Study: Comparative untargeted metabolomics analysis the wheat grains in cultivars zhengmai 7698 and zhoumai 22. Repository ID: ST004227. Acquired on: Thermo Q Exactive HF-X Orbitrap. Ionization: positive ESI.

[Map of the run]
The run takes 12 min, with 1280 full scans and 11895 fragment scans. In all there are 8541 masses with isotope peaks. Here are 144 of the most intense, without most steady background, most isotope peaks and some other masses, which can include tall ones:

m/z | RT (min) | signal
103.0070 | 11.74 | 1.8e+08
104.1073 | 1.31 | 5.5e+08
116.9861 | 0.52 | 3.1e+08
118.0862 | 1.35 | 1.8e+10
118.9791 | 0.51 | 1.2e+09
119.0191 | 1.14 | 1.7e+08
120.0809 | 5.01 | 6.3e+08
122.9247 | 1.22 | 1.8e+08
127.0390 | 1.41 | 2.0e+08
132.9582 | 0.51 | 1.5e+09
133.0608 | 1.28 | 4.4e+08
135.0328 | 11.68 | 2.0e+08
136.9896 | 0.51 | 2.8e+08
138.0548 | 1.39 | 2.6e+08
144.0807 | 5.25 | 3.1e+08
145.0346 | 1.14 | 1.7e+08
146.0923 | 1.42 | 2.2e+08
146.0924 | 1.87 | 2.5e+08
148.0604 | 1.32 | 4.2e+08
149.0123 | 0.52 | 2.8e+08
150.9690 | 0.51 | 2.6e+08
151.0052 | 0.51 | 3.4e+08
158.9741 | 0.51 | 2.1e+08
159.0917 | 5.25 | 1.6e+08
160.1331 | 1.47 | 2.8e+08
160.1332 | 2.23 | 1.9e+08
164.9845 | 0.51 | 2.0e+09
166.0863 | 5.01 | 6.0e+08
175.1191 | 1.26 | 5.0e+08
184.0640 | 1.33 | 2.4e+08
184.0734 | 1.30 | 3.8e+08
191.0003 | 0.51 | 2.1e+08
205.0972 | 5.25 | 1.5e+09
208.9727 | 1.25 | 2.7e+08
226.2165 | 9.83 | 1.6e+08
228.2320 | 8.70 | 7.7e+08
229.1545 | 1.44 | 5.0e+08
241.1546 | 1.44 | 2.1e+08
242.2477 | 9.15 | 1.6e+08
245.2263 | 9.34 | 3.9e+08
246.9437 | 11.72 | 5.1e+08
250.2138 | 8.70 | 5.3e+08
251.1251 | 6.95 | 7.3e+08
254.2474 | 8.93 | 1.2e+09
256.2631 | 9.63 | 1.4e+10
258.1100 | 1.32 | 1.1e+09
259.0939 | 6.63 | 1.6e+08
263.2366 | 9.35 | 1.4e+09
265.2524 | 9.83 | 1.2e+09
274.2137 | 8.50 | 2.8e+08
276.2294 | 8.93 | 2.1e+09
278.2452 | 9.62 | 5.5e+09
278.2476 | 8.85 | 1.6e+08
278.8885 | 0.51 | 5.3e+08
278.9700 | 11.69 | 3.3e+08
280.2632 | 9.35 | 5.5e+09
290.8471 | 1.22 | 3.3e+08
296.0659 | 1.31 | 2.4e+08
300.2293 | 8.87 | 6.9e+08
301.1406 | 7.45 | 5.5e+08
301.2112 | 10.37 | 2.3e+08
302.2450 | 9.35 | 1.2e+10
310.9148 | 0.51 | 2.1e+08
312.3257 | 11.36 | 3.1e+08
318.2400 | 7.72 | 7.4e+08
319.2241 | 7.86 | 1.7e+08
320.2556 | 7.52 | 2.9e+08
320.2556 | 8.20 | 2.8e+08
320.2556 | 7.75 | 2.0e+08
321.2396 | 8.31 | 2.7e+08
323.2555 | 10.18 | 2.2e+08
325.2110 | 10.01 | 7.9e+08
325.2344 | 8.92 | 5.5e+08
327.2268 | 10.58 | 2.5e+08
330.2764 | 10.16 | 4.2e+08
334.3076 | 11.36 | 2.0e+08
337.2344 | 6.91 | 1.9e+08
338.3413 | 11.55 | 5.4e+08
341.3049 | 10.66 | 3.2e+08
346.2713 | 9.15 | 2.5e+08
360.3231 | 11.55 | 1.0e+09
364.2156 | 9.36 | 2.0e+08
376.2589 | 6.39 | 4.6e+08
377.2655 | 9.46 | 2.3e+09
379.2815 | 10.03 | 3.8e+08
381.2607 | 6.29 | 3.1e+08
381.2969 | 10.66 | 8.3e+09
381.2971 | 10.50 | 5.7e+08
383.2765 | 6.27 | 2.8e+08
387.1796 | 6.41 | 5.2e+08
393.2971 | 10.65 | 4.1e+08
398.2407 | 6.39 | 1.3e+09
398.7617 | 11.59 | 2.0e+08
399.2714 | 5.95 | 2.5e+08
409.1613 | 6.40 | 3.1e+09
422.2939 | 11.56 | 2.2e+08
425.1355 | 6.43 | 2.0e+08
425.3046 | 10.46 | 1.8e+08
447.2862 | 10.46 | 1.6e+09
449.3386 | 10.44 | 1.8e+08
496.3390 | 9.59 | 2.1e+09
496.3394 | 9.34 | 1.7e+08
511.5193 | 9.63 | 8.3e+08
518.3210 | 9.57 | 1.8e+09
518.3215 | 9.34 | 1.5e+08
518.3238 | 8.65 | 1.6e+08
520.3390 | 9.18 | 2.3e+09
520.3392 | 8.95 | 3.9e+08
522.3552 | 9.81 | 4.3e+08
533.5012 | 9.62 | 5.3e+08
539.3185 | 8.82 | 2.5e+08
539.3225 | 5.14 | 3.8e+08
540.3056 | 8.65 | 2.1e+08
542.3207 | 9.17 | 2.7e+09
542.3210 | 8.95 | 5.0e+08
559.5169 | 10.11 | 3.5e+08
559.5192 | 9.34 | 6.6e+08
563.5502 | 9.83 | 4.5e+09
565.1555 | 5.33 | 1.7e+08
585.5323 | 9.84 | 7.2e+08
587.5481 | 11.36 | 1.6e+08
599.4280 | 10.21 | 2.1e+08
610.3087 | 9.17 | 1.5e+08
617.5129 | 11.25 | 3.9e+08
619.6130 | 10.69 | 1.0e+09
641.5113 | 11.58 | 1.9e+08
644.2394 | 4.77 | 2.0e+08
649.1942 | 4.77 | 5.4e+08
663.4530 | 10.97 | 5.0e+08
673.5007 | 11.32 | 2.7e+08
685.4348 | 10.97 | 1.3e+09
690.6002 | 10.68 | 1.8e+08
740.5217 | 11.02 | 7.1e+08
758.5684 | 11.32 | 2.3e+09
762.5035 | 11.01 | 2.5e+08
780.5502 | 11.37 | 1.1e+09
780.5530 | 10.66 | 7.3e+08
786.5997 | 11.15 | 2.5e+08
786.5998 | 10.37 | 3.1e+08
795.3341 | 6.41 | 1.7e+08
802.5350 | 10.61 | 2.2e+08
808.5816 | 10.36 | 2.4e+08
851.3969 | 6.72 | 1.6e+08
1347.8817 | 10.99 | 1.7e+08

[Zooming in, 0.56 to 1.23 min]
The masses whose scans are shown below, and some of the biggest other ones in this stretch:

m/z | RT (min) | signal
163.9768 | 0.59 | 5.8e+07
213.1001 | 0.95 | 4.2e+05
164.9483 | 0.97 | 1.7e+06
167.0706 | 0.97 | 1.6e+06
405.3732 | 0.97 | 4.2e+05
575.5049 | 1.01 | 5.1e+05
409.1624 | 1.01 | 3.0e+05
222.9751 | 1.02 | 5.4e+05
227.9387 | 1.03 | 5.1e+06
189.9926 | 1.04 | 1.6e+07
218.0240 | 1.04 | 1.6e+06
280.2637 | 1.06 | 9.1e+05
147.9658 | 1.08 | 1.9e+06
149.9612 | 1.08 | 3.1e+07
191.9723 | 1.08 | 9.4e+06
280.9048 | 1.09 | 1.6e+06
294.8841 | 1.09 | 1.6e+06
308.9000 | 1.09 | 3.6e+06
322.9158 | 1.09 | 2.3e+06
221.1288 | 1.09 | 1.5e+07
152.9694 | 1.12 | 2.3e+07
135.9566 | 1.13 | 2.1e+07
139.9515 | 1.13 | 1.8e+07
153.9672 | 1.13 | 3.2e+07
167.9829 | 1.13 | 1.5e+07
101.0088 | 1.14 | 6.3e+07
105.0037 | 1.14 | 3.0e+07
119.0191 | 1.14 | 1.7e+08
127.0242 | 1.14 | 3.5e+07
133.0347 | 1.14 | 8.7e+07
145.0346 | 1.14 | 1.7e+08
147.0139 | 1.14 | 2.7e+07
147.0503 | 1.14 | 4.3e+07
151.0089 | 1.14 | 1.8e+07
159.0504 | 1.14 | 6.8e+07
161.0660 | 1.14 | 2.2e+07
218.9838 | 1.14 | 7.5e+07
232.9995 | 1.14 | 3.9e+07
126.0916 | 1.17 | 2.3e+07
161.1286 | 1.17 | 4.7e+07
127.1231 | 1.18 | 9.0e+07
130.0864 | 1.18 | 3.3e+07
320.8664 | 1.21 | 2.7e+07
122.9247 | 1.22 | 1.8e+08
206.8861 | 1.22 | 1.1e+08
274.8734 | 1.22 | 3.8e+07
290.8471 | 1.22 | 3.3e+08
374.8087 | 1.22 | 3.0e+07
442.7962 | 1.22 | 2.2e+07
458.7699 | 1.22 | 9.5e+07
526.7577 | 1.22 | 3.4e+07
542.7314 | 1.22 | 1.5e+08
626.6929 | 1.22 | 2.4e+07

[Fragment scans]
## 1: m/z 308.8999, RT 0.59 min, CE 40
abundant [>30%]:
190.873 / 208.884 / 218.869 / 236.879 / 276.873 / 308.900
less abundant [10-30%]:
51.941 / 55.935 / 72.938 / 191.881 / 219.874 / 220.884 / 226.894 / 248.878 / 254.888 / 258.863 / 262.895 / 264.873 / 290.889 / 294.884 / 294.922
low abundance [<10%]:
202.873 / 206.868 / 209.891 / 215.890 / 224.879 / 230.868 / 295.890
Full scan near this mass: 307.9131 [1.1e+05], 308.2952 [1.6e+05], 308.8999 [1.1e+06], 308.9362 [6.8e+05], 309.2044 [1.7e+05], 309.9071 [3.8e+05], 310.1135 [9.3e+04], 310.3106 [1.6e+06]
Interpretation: Likely inorganic or metal-containing ion. The spectrum may be mixed.

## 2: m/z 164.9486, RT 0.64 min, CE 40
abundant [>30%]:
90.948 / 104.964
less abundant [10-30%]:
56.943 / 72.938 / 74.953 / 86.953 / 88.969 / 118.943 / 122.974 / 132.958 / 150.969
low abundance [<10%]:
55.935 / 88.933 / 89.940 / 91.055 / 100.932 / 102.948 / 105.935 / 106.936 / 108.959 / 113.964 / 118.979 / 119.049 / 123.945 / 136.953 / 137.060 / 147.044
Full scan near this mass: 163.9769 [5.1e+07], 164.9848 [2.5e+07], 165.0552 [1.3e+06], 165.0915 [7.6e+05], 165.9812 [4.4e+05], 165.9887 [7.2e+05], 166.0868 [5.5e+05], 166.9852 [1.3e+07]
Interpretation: Likely inorganic or metal-containing ion. The spectrum may be mixed.

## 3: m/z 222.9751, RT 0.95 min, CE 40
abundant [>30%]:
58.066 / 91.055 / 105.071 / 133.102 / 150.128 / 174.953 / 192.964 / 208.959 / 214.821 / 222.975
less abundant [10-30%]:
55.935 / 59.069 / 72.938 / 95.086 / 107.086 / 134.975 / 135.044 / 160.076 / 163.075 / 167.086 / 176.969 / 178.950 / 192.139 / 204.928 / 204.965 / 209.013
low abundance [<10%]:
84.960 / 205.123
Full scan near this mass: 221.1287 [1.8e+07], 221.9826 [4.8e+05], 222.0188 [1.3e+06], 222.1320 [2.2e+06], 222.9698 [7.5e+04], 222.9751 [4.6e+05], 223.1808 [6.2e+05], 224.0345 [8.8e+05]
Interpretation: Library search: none. Formula: undetermined. Losses from the precursor: CH2O to 192.964. The spectrum may be mixed.

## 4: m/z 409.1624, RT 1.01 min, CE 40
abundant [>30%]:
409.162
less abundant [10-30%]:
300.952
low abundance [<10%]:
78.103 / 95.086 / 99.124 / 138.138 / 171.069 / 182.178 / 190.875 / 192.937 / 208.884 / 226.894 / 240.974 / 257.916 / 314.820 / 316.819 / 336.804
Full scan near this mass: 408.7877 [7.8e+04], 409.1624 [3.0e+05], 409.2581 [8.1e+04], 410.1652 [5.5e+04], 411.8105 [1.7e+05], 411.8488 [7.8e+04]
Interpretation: Ion formula probably C22H26NaO6+. A better scan would help confirm this.

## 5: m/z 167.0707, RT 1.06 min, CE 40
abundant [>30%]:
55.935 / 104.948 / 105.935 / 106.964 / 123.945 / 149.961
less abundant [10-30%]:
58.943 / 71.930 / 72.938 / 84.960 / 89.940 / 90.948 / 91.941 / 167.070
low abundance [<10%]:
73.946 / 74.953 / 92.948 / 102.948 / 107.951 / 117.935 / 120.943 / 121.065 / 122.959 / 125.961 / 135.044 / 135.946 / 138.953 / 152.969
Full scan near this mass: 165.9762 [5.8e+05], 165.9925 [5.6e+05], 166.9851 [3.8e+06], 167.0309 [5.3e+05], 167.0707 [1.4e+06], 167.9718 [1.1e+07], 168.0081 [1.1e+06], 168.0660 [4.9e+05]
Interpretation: Likely inorganic or metal-containing ion. The spectrum may be mixed.

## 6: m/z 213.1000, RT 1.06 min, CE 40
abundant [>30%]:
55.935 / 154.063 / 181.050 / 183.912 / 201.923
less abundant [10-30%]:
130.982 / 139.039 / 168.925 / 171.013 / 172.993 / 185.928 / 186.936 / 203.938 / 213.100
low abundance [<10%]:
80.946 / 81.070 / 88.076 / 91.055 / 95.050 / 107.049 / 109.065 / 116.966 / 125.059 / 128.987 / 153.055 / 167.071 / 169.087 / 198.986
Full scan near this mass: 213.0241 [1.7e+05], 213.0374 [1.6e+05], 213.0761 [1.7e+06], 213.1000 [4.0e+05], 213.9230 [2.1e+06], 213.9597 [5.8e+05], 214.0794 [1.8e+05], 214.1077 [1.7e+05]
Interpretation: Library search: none. Formula: undetermined. Small ions: 107.049 C7H7O+, 95.050 C6H7O+, 91.055 C7H7+, 88.076 C4H10NO+, 81.070 C6H9+. The spectrum may be mixed.

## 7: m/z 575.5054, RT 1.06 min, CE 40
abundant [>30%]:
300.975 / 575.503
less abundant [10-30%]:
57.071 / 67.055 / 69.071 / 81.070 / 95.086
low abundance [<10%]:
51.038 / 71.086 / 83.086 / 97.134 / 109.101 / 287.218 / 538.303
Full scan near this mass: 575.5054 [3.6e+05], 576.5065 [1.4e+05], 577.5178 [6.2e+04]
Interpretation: Composition C37H67O4+; not identified further. Class: Glycerolipids. A better scan would help confirm this.
Fragment ions: 57.071: C4H9+; 67.055: C5H7+; 69.071: C5H9+; 71.086: C5H11+; 81.070: C6H9+; 83.086: C6H11+; 95.086: C7H11+; 109.101: C8H13+; 575.503: C37H67O4+ precursor

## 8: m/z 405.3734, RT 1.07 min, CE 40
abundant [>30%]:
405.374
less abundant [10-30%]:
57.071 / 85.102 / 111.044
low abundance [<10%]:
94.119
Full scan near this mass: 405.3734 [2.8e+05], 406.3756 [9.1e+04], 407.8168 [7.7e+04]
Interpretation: Ion formula probably C27H49O2+.
Fragment ions: 57.071: C4H9+; 85.102: C6H13+; 111.044: C6H7O2+; 405.374: C27H49O2+ precursor

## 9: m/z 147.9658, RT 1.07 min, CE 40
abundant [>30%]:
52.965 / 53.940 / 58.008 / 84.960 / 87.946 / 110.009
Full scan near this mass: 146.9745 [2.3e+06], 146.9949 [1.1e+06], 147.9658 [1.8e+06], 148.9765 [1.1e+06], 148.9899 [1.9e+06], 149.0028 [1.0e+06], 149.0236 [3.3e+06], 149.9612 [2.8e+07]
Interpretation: Likely inorganic or metal-containing ion. The spectrum may be mixed.

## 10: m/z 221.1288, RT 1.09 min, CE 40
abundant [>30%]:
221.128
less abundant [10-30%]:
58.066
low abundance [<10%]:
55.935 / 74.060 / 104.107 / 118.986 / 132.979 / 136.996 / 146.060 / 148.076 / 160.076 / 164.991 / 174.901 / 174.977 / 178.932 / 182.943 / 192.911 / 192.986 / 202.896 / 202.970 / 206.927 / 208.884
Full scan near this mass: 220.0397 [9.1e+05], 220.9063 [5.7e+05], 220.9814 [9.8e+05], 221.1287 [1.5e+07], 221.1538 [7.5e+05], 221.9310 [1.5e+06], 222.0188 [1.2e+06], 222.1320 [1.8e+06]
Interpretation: Ion C12H17N2O2+, likely [M+H]+ of C12H16N2O2; structure open. A better scan would help confirm this.
Fragment ions: 58.066: C3H8N+ loss of C9H9NO2; 148.076: C9H10NO+ loss of C3H7NO; 160.076: C10H10NO+ loss of C2H7NO; 221.128: C12H17N2O2+ precursor
Possible structures for C12H16N2O2 [M+H]+ (probability): O=c1cccc2n1CC1CC2CN(CO)C1, p=37%; C[N+]1([O-])CC2CC(C1)c1cccc(=O)n1C2, p=3%; other, p=60%

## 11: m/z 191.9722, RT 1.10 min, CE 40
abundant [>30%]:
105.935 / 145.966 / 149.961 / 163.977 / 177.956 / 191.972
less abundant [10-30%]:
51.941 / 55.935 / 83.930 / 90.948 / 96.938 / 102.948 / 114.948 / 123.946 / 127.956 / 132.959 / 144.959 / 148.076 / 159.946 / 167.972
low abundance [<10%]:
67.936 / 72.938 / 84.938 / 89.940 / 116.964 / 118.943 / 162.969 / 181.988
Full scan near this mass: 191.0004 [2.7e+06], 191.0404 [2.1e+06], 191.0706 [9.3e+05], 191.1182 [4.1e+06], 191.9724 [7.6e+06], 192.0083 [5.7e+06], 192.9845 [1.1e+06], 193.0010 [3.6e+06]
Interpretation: Likely inorganic or metal-containing ion. The spectrum may be mixed.

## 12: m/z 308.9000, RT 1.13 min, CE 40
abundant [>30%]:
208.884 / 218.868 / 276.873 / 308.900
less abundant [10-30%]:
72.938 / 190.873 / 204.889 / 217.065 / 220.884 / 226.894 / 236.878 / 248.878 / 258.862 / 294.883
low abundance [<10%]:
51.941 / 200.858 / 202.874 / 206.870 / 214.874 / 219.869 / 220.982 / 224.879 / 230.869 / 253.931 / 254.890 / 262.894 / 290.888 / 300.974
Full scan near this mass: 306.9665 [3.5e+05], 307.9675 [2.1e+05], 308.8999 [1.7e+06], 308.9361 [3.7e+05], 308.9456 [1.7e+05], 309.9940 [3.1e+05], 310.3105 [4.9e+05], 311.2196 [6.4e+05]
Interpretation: Likely inorganic or metal-containing ion.

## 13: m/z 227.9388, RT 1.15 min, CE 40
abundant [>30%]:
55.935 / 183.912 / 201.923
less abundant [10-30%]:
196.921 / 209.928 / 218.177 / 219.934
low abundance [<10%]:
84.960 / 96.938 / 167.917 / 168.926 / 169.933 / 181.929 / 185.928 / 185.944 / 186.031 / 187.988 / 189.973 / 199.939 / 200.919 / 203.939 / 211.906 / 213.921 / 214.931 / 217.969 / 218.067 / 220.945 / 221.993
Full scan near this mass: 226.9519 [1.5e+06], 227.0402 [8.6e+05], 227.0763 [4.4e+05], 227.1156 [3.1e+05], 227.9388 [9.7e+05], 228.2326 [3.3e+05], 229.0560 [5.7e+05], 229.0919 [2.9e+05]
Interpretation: Likely inorganic or metal-containing ion.

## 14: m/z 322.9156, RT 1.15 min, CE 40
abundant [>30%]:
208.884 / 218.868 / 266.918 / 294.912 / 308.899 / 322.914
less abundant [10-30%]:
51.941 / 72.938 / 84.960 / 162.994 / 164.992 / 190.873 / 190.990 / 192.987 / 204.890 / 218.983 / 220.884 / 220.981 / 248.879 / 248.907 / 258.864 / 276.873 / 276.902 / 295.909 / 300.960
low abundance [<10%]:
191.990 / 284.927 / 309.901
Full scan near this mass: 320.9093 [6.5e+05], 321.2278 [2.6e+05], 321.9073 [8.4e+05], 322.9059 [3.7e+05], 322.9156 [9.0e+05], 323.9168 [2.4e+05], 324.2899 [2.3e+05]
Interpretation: Likely inorganic or metal-containing ion.

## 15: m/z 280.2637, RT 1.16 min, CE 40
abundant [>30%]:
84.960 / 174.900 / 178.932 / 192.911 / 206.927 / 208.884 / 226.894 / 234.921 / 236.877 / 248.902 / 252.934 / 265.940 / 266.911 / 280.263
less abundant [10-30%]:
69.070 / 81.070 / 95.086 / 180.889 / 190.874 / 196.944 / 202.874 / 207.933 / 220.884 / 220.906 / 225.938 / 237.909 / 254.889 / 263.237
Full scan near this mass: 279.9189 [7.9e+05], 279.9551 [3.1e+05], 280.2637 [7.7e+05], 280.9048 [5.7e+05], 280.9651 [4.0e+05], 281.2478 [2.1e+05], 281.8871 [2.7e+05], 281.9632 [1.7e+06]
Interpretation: Ion formula probably C18H34NO+. Another ion of the same compound would help confirm this. Some main peaks are unassigned, so the spectrum may be mixed. The spectrum may be mixed.

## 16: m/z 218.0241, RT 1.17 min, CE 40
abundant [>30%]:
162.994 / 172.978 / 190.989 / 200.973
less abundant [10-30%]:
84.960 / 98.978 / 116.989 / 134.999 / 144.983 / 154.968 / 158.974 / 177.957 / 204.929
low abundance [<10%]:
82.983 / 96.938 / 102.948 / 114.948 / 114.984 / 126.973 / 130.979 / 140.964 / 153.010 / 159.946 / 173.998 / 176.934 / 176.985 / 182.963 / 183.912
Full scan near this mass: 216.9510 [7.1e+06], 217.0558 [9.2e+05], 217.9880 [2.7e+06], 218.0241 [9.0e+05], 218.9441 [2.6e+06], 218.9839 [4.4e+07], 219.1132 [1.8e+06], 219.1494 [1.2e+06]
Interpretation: Likely inorganic or metal-containing ion. The spectrum may be mixed.

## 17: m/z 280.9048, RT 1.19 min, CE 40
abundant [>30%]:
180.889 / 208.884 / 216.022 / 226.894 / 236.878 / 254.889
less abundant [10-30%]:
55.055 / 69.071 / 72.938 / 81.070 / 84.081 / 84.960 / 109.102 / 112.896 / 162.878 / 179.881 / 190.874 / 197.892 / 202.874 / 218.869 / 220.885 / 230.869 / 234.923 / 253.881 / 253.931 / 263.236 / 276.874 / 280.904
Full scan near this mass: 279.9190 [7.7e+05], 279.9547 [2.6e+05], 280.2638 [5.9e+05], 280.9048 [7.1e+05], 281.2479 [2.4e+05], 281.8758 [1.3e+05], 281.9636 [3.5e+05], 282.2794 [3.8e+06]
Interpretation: Likely inorganic or metal-containing ion. The spectrum may be mixed.

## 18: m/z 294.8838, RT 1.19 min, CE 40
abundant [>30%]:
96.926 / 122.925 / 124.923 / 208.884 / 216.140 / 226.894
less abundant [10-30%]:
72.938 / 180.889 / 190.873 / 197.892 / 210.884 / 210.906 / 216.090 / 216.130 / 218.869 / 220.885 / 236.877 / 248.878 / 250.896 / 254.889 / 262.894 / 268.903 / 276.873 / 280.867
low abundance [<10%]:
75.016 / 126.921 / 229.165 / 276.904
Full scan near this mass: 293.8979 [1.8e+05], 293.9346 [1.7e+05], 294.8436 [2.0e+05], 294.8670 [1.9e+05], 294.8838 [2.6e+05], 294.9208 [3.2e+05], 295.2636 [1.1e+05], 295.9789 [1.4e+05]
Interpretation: Likely inorganic or metal-containing ion. A better scan would help confirm this. The spectrum may be mixed.

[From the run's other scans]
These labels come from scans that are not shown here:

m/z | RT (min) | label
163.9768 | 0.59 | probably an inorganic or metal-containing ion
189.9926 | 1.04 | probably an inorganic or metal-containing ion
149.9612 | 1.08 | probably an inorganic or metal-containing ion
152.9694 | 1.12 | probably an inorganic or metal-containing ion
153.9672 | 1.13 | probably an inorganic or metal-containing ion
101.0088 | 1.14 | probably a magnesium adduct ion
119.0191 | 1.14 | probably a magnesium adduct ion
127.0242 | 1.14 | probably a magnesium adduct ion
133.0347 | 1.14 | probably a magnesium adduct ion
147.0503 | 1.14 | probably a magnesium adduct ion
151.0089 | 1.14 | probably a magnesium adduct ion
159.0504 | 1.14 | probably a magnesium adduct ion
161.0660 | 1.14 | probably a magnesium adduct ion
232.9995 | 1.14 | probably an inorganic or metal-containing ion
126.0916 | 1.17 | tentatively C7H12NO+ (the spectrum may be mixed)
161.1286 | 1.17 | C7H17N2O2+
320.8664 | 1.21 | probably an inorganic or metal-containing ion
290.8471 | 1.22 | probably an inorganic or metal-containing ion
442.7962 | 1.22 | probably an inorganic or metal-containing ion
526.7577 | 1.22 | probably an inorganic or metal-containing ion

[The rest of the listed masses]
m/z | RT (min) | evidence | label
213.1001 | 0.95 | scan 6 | not assigned
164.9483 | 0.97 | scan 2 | probably an inorganic or metal-containing ion
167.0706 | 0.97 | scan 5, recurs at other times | probably an inorganic or metal-containing ion (perhaps background, or a peak's tail)
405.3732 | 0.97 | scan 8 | tentatively C27H49O2+
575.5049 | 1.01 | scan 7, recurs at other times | probably C37H67O4+ (perhaps background, or a peak's tail)
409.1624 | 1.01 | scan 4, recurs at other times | tentatively C22H26NaO6+ (perhaps background, or a peak's tail)
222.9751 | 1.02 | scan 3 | not assigned
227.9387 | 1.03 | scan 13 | probably an inorganic or metal-containing ion
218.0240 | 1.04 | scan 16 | probably an inorganic or metal-containing ion
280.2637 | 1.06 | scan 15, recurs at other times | tentatively C18H34NO+ (the spectrum may be mixed) (perhaps background, or a peak's tail)
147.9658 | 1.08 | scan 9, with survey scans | probably an isotope peak of 145.9664
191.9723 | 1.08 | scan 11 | probably an inorganic or metal-containing ion
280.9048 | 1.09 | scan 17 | probably an inorganic or metal-containing ion
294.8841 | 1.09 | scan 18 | probably an inorganic or metal-containing ion
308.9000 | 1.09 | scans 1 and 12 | probably an inorganic or metal-containing ion
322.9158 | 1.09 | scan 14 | probably an inorganic or metal-containing ion
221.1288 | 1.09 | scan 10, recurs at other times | probably C12H16N2O2 [M+H]+ (perhaps background, or a peak's tail)
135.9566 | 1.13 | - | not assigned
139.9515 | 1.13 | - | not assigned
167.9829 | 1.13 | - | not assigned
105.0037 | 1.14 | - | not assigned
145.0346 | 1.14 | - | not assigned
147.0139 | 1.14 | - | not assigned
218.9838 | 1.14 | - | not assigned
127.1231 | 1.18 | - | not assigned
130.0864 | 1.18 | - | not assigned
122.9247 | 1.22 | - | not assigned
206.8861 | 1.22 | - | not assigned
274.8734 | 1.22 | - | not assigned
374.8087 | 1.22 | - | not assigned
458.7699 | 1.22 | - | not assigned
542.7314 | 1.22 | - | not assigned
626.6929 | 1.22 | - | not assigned